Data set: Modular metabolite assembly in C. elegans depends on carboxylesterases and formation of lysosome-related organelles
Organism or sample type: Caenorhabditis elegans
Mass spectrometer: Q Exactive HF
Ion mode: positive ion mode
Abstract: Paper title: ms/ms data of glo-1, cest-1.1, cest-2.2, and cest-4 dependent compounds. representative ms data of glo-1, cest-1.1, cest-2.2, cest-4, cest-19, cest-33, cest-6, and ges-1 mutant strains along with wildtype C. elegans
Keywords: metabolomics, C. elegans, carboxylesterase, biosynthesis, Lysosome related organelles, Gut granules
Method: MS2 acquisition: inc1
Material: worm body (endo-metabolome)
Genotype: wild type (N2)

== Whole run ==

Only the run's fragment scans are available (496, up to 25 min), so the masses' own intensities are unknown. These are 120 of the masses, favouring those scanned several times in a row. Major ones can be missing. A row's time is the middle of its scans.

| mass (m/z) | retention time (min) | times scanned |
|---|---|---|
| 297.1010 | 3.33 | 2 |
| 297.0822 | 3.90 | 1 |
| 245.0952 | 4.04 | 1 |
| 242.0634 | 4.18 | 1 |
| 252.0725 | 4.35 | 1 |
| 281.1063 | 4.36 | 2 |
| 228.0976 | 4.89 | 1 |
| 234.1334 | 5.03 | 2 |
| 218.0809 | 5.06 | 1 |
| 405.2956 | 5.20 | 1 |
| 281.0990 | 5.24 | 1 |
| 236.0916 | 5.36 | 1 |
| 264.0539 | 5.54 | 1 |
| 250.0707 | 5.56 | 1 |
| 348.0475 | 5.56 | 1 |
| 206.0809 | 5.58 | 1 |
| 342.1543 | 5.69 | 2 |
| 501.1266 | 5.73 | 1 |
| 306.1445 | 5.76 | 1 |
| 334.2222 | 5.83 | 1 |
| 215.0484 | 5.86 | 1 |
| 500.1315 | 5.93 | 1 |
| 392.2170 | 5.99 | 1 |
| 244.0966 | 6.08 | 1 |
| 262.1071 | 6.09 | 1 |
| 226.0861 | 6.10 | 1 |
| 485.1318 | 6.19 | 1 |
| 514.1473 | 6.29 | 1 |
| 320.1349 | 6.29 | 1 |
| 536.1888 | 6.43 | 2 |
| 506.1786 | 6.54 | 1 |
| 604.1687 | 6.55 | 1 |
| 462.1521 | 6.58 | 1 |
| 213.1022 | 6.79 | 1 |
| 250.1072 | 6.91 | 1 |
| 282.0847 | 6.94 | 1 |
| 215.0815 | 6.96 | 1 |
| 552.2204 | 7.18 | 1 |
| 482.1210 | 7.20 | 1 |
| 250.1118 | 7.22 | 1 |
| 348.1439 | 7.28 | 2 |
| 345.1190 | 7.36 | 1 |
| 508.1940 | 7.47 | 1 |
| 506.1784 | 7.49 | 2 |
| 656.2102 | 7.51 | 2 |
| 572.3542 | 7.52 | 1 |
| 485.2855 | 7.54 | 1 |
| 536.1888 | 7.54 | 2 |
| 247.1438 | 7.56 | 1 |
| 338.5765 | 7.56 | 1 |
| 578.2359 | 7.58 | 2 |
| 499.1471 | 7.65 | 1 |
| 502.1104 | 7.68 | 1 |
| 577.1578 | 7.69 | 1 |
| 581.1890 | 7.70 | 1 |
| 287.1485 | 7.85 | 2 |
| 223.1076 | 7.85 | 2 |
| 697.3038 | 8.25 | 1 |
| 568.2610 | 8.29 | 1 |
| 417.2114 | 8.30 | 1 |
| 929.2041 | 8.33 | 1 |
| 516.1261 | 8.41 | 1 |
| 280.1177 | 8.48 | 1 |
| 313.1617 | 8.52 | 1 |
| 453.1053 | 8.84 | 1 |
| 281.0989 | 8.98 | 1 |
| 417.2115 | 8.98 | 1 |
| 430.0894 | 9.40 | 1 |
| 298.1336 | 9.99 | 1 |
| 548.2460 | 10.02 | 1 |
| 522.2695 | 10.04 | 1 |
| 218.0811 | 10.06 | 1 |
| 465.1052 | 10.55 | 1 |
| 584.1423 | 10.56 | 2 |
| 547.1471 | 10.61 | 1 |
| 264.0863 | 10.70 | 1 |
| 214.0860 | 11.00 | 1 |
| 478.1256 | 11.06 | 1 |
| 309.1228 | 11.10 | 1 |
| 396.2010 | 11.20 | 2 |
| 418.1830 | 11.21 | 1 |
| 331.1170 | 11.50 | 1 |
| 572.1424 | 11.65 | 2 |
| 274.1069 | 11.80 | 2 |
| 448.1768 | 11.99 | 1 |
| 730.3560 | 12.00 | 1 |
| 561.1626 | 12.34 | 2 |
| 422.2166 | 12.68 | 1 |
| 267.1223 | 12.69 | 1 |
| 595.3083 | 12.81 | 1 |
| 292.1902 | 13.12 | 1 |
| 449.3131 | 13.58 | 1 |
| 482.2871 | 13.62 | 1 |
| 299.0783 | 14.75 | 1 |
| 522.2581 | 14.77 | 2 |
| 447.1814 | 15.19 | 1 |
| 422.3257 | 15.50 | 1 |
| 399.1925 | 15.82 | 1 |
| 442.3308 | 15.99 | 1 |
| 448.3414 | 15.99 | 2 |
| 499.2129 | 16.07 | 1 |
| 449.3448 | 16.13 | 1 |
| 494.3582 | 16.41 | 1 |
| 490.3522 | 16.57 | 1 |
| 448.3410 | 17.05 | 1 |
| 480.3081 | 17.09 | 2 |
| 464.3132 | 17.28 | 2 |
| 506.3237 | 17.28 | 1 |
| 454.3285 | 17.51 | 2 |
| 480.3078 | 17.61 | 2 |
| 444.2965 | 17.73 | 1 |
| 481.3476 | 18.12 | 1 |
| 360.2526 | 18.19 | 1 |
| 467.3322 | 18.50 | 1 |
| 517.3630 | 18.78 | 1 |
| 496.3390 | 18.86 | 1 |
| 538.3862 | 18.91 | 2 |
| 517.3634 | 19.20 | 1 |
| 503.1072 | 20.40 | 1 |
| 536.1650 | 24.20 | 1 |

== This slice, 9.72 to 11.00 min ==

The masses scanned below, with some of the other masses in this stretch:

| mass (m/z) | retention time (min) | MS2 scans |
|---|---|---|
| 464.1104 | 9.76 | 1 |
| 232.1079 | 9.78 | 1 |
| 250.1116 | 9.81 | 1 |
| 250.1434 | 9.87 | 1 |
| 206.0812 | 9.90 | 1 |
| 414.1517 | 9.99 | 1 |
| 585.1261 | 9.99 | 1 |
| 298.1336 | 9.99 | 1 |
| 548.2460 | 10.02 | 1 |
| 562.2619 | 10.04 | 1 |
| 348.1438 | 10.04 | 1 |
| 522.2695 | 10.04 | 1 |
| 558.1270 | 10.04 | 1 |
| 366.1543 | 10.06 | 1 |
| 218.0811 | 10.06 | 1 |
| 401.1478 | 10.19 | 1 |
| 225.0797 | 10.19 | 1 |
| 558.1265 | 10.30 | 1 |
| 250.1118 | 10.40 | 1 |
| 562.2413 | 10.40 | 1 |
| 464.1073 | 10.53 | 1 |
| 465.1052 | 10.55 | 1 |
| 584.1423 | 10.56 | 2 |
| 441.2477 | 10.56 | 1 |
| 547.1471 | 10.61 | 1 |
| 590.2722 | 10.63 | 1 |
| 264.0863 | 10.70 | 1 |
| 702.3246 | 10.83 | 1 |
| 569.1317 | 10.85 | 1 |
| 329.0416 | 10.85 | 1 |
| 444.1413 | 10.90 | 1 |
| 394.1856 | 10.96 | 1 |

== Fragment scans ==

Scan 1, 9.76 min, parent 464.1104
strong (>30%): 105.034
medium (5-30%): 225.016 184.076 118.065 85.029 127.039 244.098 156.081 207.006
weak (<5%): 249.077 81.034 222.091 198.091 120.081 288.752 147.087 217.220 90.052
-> By mass alone: 156.081 C11H10N+, 127.039 C6H7O3+, 118.065 C8H8N+, 85.029 C4H5O2+. Formula: undetermined. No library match.

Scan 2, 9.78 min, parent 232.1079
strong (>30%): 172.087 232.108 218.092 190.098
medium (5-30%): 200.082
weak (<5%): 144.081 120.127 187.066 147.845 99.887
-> Ion C12H14N3O2+, likely [M+H]+ of C12H13N3O2; structure open.
Fragment ions:
232.108 = C12H14N3O2+ (precursor)
200.082 = C11H10N3O+ (loss of CH4O)
190.098 = C10H12N3O+ (loss of C2H2O)
172.087 = C10H10N3+ (loss of C2H4O2)
144.081 = C10H10N+ (loss of C2H4N2O2)

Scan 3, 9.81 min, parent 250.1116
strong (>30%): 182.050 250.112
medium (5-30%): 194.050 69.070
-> Ion C11H16N5S+, likely [M+H]+ of C11H15N5S; structure open.
Possible structures for C11H15N5S [M+H]+ (probability):
N-(3-methylbut-2-enyl)-2-methylsulfanyl-7H-purin-6-amine, CSc1nc(NCC=C(C)C)c2[nH]cnc2n1, p=0.37
other, p=0.63
Fragment ions:
250.112 = C11H16N5S+ (precursor)
194.050 = C7H8N5S+ (loss of C4H8)
182.050 = C6H8N5S+ (loss of C5H8)
69.070 = C5H9+

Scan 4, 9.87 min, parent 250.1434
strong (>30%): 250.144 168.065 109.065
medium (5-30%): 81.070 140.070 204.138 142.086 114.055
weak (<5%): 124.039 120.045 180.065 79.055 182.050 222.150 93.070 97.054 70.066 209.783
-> The ion is C14H20NO3+.
Fragment ions:
250.144 = C14H20NO3+ (precursor)
222.150 = C13H20NO2+ (loss of CO)
204.138 = C13H18NO+ (loss of CH2O2)
168.065 = C8H10NO3+ (loss of C6H10)
142.086 = C7H12NO2+
140.070 = C7H10NO2+
124.039 = C6H6NO2+
120.045 = C7H6NO+
114.055 = C5H8NO2+
109.065 = C7H9O+
81.070 = C6H9+
79.055 = C6H7+

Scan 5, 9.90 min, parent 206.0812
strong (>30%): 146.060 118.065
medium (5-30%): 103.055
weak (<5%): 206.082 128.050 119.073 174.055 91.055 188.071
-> [M+H]+ of C11H11NO3; best candidate, uncertain: methyl (2S)-2-isocyanato-3-phenylpropanoate, COC(=O)C(Cc1ccccc1)N=C=O.
Possible structures for C11H11NO3 [M+H]+ (probability):
methyl (2S)-2-isocyanato-3-phenylpropanoate, COC(=O)C(Cc1ccccc1)N=C=O, p=0.69
COC(=O)C(=O)NC=Cc1ccccc1 (in silico), p=0.03
other, p=0.28
Fragment ions:
206.082 = C11H12NO3+ (precursor)
146.060 = C9H8NO+ (loss of C2H4O2)
128.050 = C9H6N+ (loss of C2H6O3)
118.065 = C8H8N+ (loss of C3H4O3)
103.055 = C8H7+

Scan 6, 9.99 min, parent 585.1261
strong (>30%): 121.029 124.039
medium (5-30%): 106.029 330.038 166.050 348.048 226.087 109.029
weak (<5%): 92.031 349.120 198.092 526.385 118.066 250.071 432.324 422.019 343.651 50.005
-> By mass alone: 124.039 C6H6NO2+, 109.029 C6H5O2+. Formula: undetermined. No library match.

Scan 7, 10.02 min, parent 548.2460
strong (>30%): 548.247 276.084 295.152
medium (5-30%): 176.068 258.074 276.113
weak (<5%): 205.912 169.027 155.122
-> Ion C26H39NNaO10+, likely [M+Na]+ of C26H39NO10; structure open. Likely class: Fatty Acyls.
Fragment ions:
548.247 = C26H39NNaO10+ (precursor)
295.152 = C14H24NaO5+
276.084 = C12H15NNaO5+
258.074 = C12H13NNaO4+

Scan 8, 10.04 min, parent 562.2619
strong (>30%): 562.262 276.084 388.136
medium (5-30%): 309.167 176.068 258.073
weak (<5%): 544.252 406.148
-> [M+Na]+ of C27H41NO10; best candidate, uncertain: osas#10, CC(CCCCCCC(=O)O)OC1OC(C)C(OC(=O)CCC(=O)NCC(O)c2ccc(O)cc2)CC1O.
Possible structures for C27H41NO10 [M+Na]+ (probability):
osas#10, CC(CCCCCCC(=O)O)OC1OC(C)C(OC(=O)CCC(=O)NCC(O)c2ccc(O)cc2)CC1O, p=0.55
other, p=0.45
Fragment ions:
562.262 = C27H41NNaO10+ (precursor)
544.252 = C27H39NNaO9+ (loss of H2O)
276.084 = C11H16O8+•
176.068 = C8H11NNaO2+

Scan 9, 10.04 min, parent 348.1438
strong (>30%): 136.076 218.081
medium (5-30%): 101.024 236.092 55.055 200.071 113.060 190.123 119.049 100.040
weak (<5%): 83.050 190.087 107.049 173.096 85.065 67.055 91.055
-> Tentative composition C18H22NO6+.
Fragment ions:
218.081 = C12H12NO3+
200.071 = C12H10NO2+
190.123 = C12H16NO+
190.087 = C11H12NO2+
136.076 = C8H10NO+
119.049 = C8H7O+
113.060 = C6H9O2+
101.024 = C4H5O3+
100.040 = C4H6NO2+
83.050 = C5H7O+
55.055 = C4H7+

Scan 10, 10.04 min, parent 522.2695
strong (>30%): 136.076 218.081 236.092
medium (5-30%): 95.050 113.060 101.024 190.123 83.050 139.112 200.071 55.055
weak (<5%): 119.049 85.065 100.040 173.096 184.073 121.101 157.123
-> [M+H-H2O]+ of C27H41NO10; a weak lead is osas#10, CC(CCCCCCC(=O)O)OC1OC(C)C(OC(=O)CCC(=O)NCC(O)c2ccc(O)cc2)CC1O or something close to it.
Possible structures (probability):
osas#10, CC(CCCCCCC(=O)O)OC1OC(C)C(OC(=O)CCC(=O)NCC(O)c2ccc(O)cc2)CC1O as [M+H-H2O]+, p=0.36
CC(CCCCCCC(=O)O)OC1OC(C)C(OC(=O)CCC(=O)NC=Cc2ccc(O)cc2)CC1O as [M+H]+ (in silico), p=0.03
other, p=0.61
Fragment ions:
236.092 = C12H14NO4+
218.081 = C12H12NO3+
200.071 = C12H10NO2+
190.123 = C12H16NO+
139.112 = C9H15O+
136.076 = C8H10NO+
119.049 = C8H7O+
113.060 = C6H9O2+
101.024 = C4H5O3+
95.050 = C6H7O+
83.050 = C5H7O+
55.055 = C4H7+

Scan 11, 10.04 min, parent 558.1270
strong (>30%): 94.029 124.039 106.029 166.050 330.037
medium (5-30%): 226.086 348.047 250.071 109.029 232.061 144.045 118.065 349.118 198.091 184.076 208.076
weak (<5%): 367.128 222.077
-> By mass alone: 124.039 C6H6NO2+, 118.065 C8H8N+, 109.029 C6H5O2+, 94.029 C5H4NO+. Formula: undetermined. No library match.

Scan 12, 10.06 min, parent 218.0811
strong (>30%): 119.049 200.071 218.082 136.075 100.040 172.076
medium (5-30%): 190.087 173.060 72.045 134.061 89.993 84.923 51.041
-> The ion is C12H12NO3+.
Possible structures for C12H13NO4 [M+H-H2O]+ (probability):
O=C1CCC(=O)N1CC(O)c1ccc(O)cc1 (in silico), p=0.08
O=C(O)CCC(=O)NC=Cc1ccc(O)cc1 (in silico), p=0.06
other, p=0.86
Fragment ions:
218.082 = C12H12NO3+ (precursor)
200.071 = C12H10NO2+ (loss of H2O)
190.087 = C11H12NO2+ (loss of CO)
173.060 = C11H9O2+ (loss of CH3NO)
172.076 = C11H10NO+ (loss of CH2O2)
136.075 = C8H10NO+ (loss of C4H2O2)
134.061 = C8H8NO+ (loss of C4H4O2)
119.049 = C8H7O+ (loss of C4H5NO2)
100.040 = C4H6NO2+
72.045 = C3H6NO+

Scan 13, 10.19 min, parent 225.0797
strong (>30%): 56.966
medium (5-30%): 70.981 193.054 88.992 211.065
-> Probably not a sample metabolite as such: calcium adduct ion, CaC10H17O3+.

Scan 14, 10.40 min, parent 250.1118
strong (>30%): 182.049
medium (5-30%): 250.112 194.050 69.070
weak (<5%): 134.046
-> Likely N-(3-methylbut-2-enyl)-2-methylsulfanyl-7H-purin-6-amine, CSc1nc(NCC=C(C)C)c2[nH]cnc2n1 (C11H15N5S, [M+H]+).
Possible structures for C11H15N5S [M+H]+ (probability):
N-(3-methylbut-2-enyl)-2-methylsulfanyl-7H-purin-6-amine, CSc1nc(NCC=C(C)C)c2[nH]cnc2n1, p=0.74
other, p=0.26
Fragment ions:
250.112 = C11H16N5S+ (precursor)
194.050 = C7H8N5S+ (piece *CNc1nc(SC)nc2nc[nH]c12)
182.049 = C6H8N5S+ (piece *Nc1nc(SC)nc2nc[nH]c12)
69.070 = C5H9+ (piece *CC=C(C)C)

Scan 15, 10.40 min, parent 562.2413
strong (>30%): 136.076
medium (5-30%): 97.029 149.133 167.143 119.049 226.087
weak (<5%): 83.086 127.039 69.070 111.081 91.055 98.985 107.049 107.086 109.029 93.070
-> By mass alone: 149.133 C11H17+, 97.029 C5H5O2+. Formula: undetermined. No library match.

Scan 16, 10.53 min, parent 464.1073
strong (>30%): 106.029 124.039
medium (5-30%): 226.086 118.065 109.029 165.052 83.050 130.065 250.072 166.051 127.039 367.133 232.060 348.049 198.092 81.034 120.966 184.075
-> By mass alone: 130.065 C9H8N+, 127.039 C6H7O3+, 118.065 C8H8N+, 109.029 C6H5O2+, 83.050 C5H7O+, 81.034 C5H5O+. Tentative formulas, best first: C22H23N3NaO3S2+, score 0.14. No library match.

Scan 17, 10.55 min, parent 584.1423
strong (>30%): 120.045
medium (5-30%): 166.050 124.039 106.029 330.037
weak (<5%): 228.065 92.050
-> [M+H]+ of C27H26N3O10P; a weak lead is Nc1ccccc1C(=O)OC1C(OP(=O)(O)O)C(O)C(COC(=O)c2cccnc2)OC1n1ccc2ccccc21 or something close to it.
Possible structures for C27H26N3O10P [M+H]+ (probability):
Nc1ccccc1C(=O)OC1C(OP(=O)(O)O)C(O)C(COC(=O)c2cccnc2)OC1n1ccc2ccccc21, p=0.41
Nc1ccccc1C(=O)OCC1OC(n2ccc3ccccc32)C(OC(=O)c2cccnc2)C(OP(=O)(O)O)C1O, p=0.11
other, p=0.48
Fragment ions:
330.037 = C14H8N3O7+
166.050 = C8H8NO3+
124.039 = C6H6NO2+
120.045 = C7H6NO+
106.029 = C6H4NO+

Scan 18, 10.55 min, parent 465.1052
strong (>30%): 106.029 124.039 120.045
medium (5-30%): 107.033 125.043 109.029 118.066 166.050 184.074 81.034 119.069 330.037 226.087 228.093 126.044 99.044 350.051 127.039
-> By mass alone: 124.039 C6H6NO2+, 118.066 C8H8N+, 109.029 C6H5O2+, 99.044 C5H7O2+, 81.034 C5H5O+. Formula: undetermined. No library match.

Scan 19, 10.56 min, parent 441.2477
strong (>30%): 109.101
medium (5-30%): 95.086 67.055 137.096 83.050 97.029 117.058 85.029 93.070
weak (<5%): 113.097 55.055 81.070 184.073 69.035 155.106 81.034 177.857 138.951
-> By mass alone: 109.101 C8H13+, 97.029 C5H5O2+, 95.086 C7H11+, 93.070 C7H9+, 85.029 C4H5O2+, 83.050 C5H7O+, 67.055 C5H7+. Formula: undetermined. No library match.

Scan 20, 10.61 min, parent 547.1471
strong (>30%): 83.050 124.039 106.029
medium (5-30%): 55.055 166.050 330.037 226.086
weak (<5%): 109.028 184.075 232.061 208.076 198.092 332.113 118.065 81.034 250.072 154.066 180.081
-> [M+H]+ of C25H27N2O10P; a weak lead is CC=C(C)C(=O)OC1C(OP(=O)(O)O)C(O)C(COC(=O)c2cccnc2)OC1n1ccc2ccccc21 or something close to it.
Possible structures for C25H27N2O10P [M+H]+ (probability):
CC=C(C)C(=O)OC1C(OP(=O)(O)O)C(O)C(COC(=O)c2cccnc2)OC1n1ccc2ccccc21, p=0.25
CC=C(C)C(=O)OCC1OC(n2ccc3ccccc32)C(OC(=O)c2cccnc2)C(OP(=O)(O)O)C1O, p=0.10
other, p=0.65
Fragment ions:
330.037 = C12H13NO8P+
184.075 = C5H15NO4P+
166.050 = C8H8NO3+
124.039 = C6H6NO2+
109.028 = C6H5O2+
106.029 = C6H4NO+
83.050 = C5H7O+
55.055 = C4H7+

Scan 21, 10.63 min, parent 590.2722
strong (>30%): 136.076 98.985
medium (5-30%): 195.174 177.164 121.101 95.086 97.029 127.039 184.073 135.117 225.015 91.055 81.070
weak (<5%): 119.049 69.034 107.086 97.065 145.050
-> Tentative composition C27H45NO11P+.
Fragment ions:
195.174 = C13H23O+
184.073 = C5H15NO4P+
177.164 = C13H21+
136.076 = C8H10NO+
135.117 = C10H15+
127.039 = C6H7O3+
121.101 = C9H13+
119.049 = C8H7O+
107.086 = C8H11+
98.985 = H4O4P+
97.029 = C5H5O2+
95.086 = C7H11+
91.055 = C7H7+
81.070 = C6H9+
69.034 = C4H5O+

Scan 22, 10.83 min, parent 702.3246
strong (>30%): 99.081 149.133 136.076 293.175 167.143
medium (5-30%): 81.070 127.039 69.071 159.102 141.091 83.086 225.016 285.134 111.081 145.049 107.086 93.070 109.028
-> By mass alone: 149.133 C11H17+, 111.081 C7H11O+, 107.086 C8H11+, 99.081 C6H11O+, 93.070 C7H9+, 83.086 C6H11+, 81.070 C6H9+, 69.071 C5H9+. Formula: undetermined. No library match.

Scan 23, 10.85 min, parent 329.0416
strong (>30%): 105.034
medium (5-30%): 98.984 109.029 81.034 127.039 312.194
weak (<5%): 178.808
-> Tentative formulas, best first: C13H14O8P+, score 0.67; C18H10NaO5+, score 0.27. If right, neutral C13H13O8P, [M+H]+. If C13H14O8P+: peaks explained: 127.039 C6H7O3+, 109.029 C6H5O2+, 105.034 C7H5O+, 98.984 H4O4P+, 81.034 C5H5O+. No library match.

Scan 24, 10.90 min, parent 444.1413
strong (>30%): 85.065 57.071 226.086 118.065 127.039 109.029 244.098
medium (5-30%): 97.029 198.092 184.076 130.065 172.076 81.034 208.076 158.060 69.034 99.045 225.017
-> [M+H]+ of C19H26NO9P; a weak lead is CC(C)CC(=O)OCC1OC(n2ccc3ccccc32)C(O)C(OP(=O)(O)O)C1O or something close to it.
Possible structures for C19H26NO9P [M+H]+ (probability):
CC(C)CC(=O)OCC1OC(n2ccc3ccccc32)C(O)C(OP(=O)(O)O)C1O, p=0.15
CC(C)CC(=O)OC1C(OP(=O)(O)O)C(O)C(CO)OC1n1ccc2ccccc21, p=0.14
other, p=0.71
Fragment ions:
244.098 = C14H14NO3+
225.017 = C6H10O7P+
208.076 = C14H10NO+
198.092 = C13H12NO+
184.076 = C12H10NO+
172.076 = C11H10NO+
158.060 = C10H8NO+
130.065 = C9H8N+
127.039 = C6H7O3+
118.065 = C8H8N+
109.029 = C6H5O2+
99.045 = C5H7O2+
97.029 = C5H5O2+
85.065 = C5H9O+
81.034 = C5H5O+
69.034 = C4H5O+
57.071 = C4H9+

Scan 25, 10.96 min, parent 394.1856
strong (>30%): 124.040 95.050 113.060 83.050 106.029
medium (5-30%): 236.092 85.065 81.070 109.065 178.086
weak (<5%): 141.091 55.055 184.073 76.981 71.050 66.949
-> Tentative composition C20H28NO7+.
Fragment ions:
236.092 = C12H14NO4+
178.086 = C10H12NO2+
141.091 = C8H13O2+
124.040 = C6H6NO2+
113.060 = C6H9O2+
109.065 = C7H9O+
106.029 = C6H4NO+
95.050 = C6H7O+
85.065 = C5H9O+
83.050 = C5H7O+
81.070 = C6H9+

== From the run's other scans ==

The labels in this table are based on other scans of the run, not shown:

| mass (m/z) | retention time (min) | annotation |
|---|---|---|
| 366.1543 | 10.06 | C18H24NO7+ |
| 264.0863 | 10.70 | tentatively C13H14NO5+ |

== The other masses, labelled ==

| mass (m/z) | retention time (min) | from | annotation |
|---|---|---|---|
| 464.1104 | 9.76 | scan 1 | unknown |
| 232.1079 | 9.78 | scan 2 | probably C12H13N3O2 [M+H]+ |
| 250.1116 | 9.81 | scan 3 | probably C11H15N5S [M+H]+ |
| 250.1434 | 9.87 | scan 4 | C14H20NO3+ |
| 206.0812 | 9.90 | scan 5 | tentatively methyl (2S)-2-isocyanato-3-phenylpropanoate, C11H11NO3 [M+H]+ |
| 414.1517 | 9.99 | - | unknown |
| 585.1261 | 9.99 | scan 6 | unknown |
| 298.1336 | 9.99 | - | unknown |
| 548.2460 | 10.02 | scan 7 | probably C26H39NO10 [M+Na]+ |
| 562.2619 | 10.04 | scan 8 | tentatively osas#10, C27H41NO10 [M+Na]+ |
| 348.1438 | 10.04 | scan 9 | tentatively C18H22NO6+ |
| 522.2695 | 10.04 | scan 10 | tentatively osas#10 or an isomer, C27H41NO10 [M+H-H2O]+ |
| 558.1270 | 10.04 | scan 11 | unknown |
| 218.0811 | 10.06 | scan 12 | C12H12NO3+ |
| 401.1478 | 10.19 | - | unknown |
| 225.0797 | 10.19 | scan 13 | probably a calcium adduct ion |
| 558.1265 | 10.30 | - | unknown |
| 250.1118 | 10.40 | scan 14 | likely N-(3-methylbut-2-enyl)-2-methylsulfanyl-7H-purin-6-amine, C11H15N5S [M+H]+ |
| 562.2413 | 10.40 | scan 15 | unknown |
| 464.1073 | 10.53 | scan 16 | unknown |
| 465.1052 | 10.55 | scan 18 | unknown |
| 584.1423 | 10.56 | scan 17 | tentatively Nc1ccccc1C(=O)OC1C(OP(=O)(O)O)C(O)C(COC(=O)c2cccnc2)OC1n1ccc2ccccc21 or an isomer, C27H26N3O10P [M+H]+ |
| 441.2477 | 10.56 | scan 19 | unknown |
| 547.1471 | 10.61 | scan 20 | tentatively CC=C(C)C(=O)OC1C(OP(=O)(O)O)C(O)C(COC(=O)c2cccnc2)OC1n1ccc2ccccc21 or an isomer, C25H27N2O10P [M+H]+ |
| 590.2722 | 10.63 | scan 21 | tentatively C27H45NO11P+ |
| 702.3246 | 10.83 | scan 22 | unknown |
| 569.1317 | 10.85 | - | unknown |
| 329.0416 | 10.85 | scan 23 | unknown |
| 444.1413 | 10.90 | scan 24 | tentatively CC(C)CC(=O)OCC1OC(n2ccc3ccccc32)C(O)C(OP(=O)(O)O)C1O or an isomer, C19H26NO9P [M+H]+ |
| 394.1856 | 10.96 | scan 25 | tentatively C20H28NO7+ |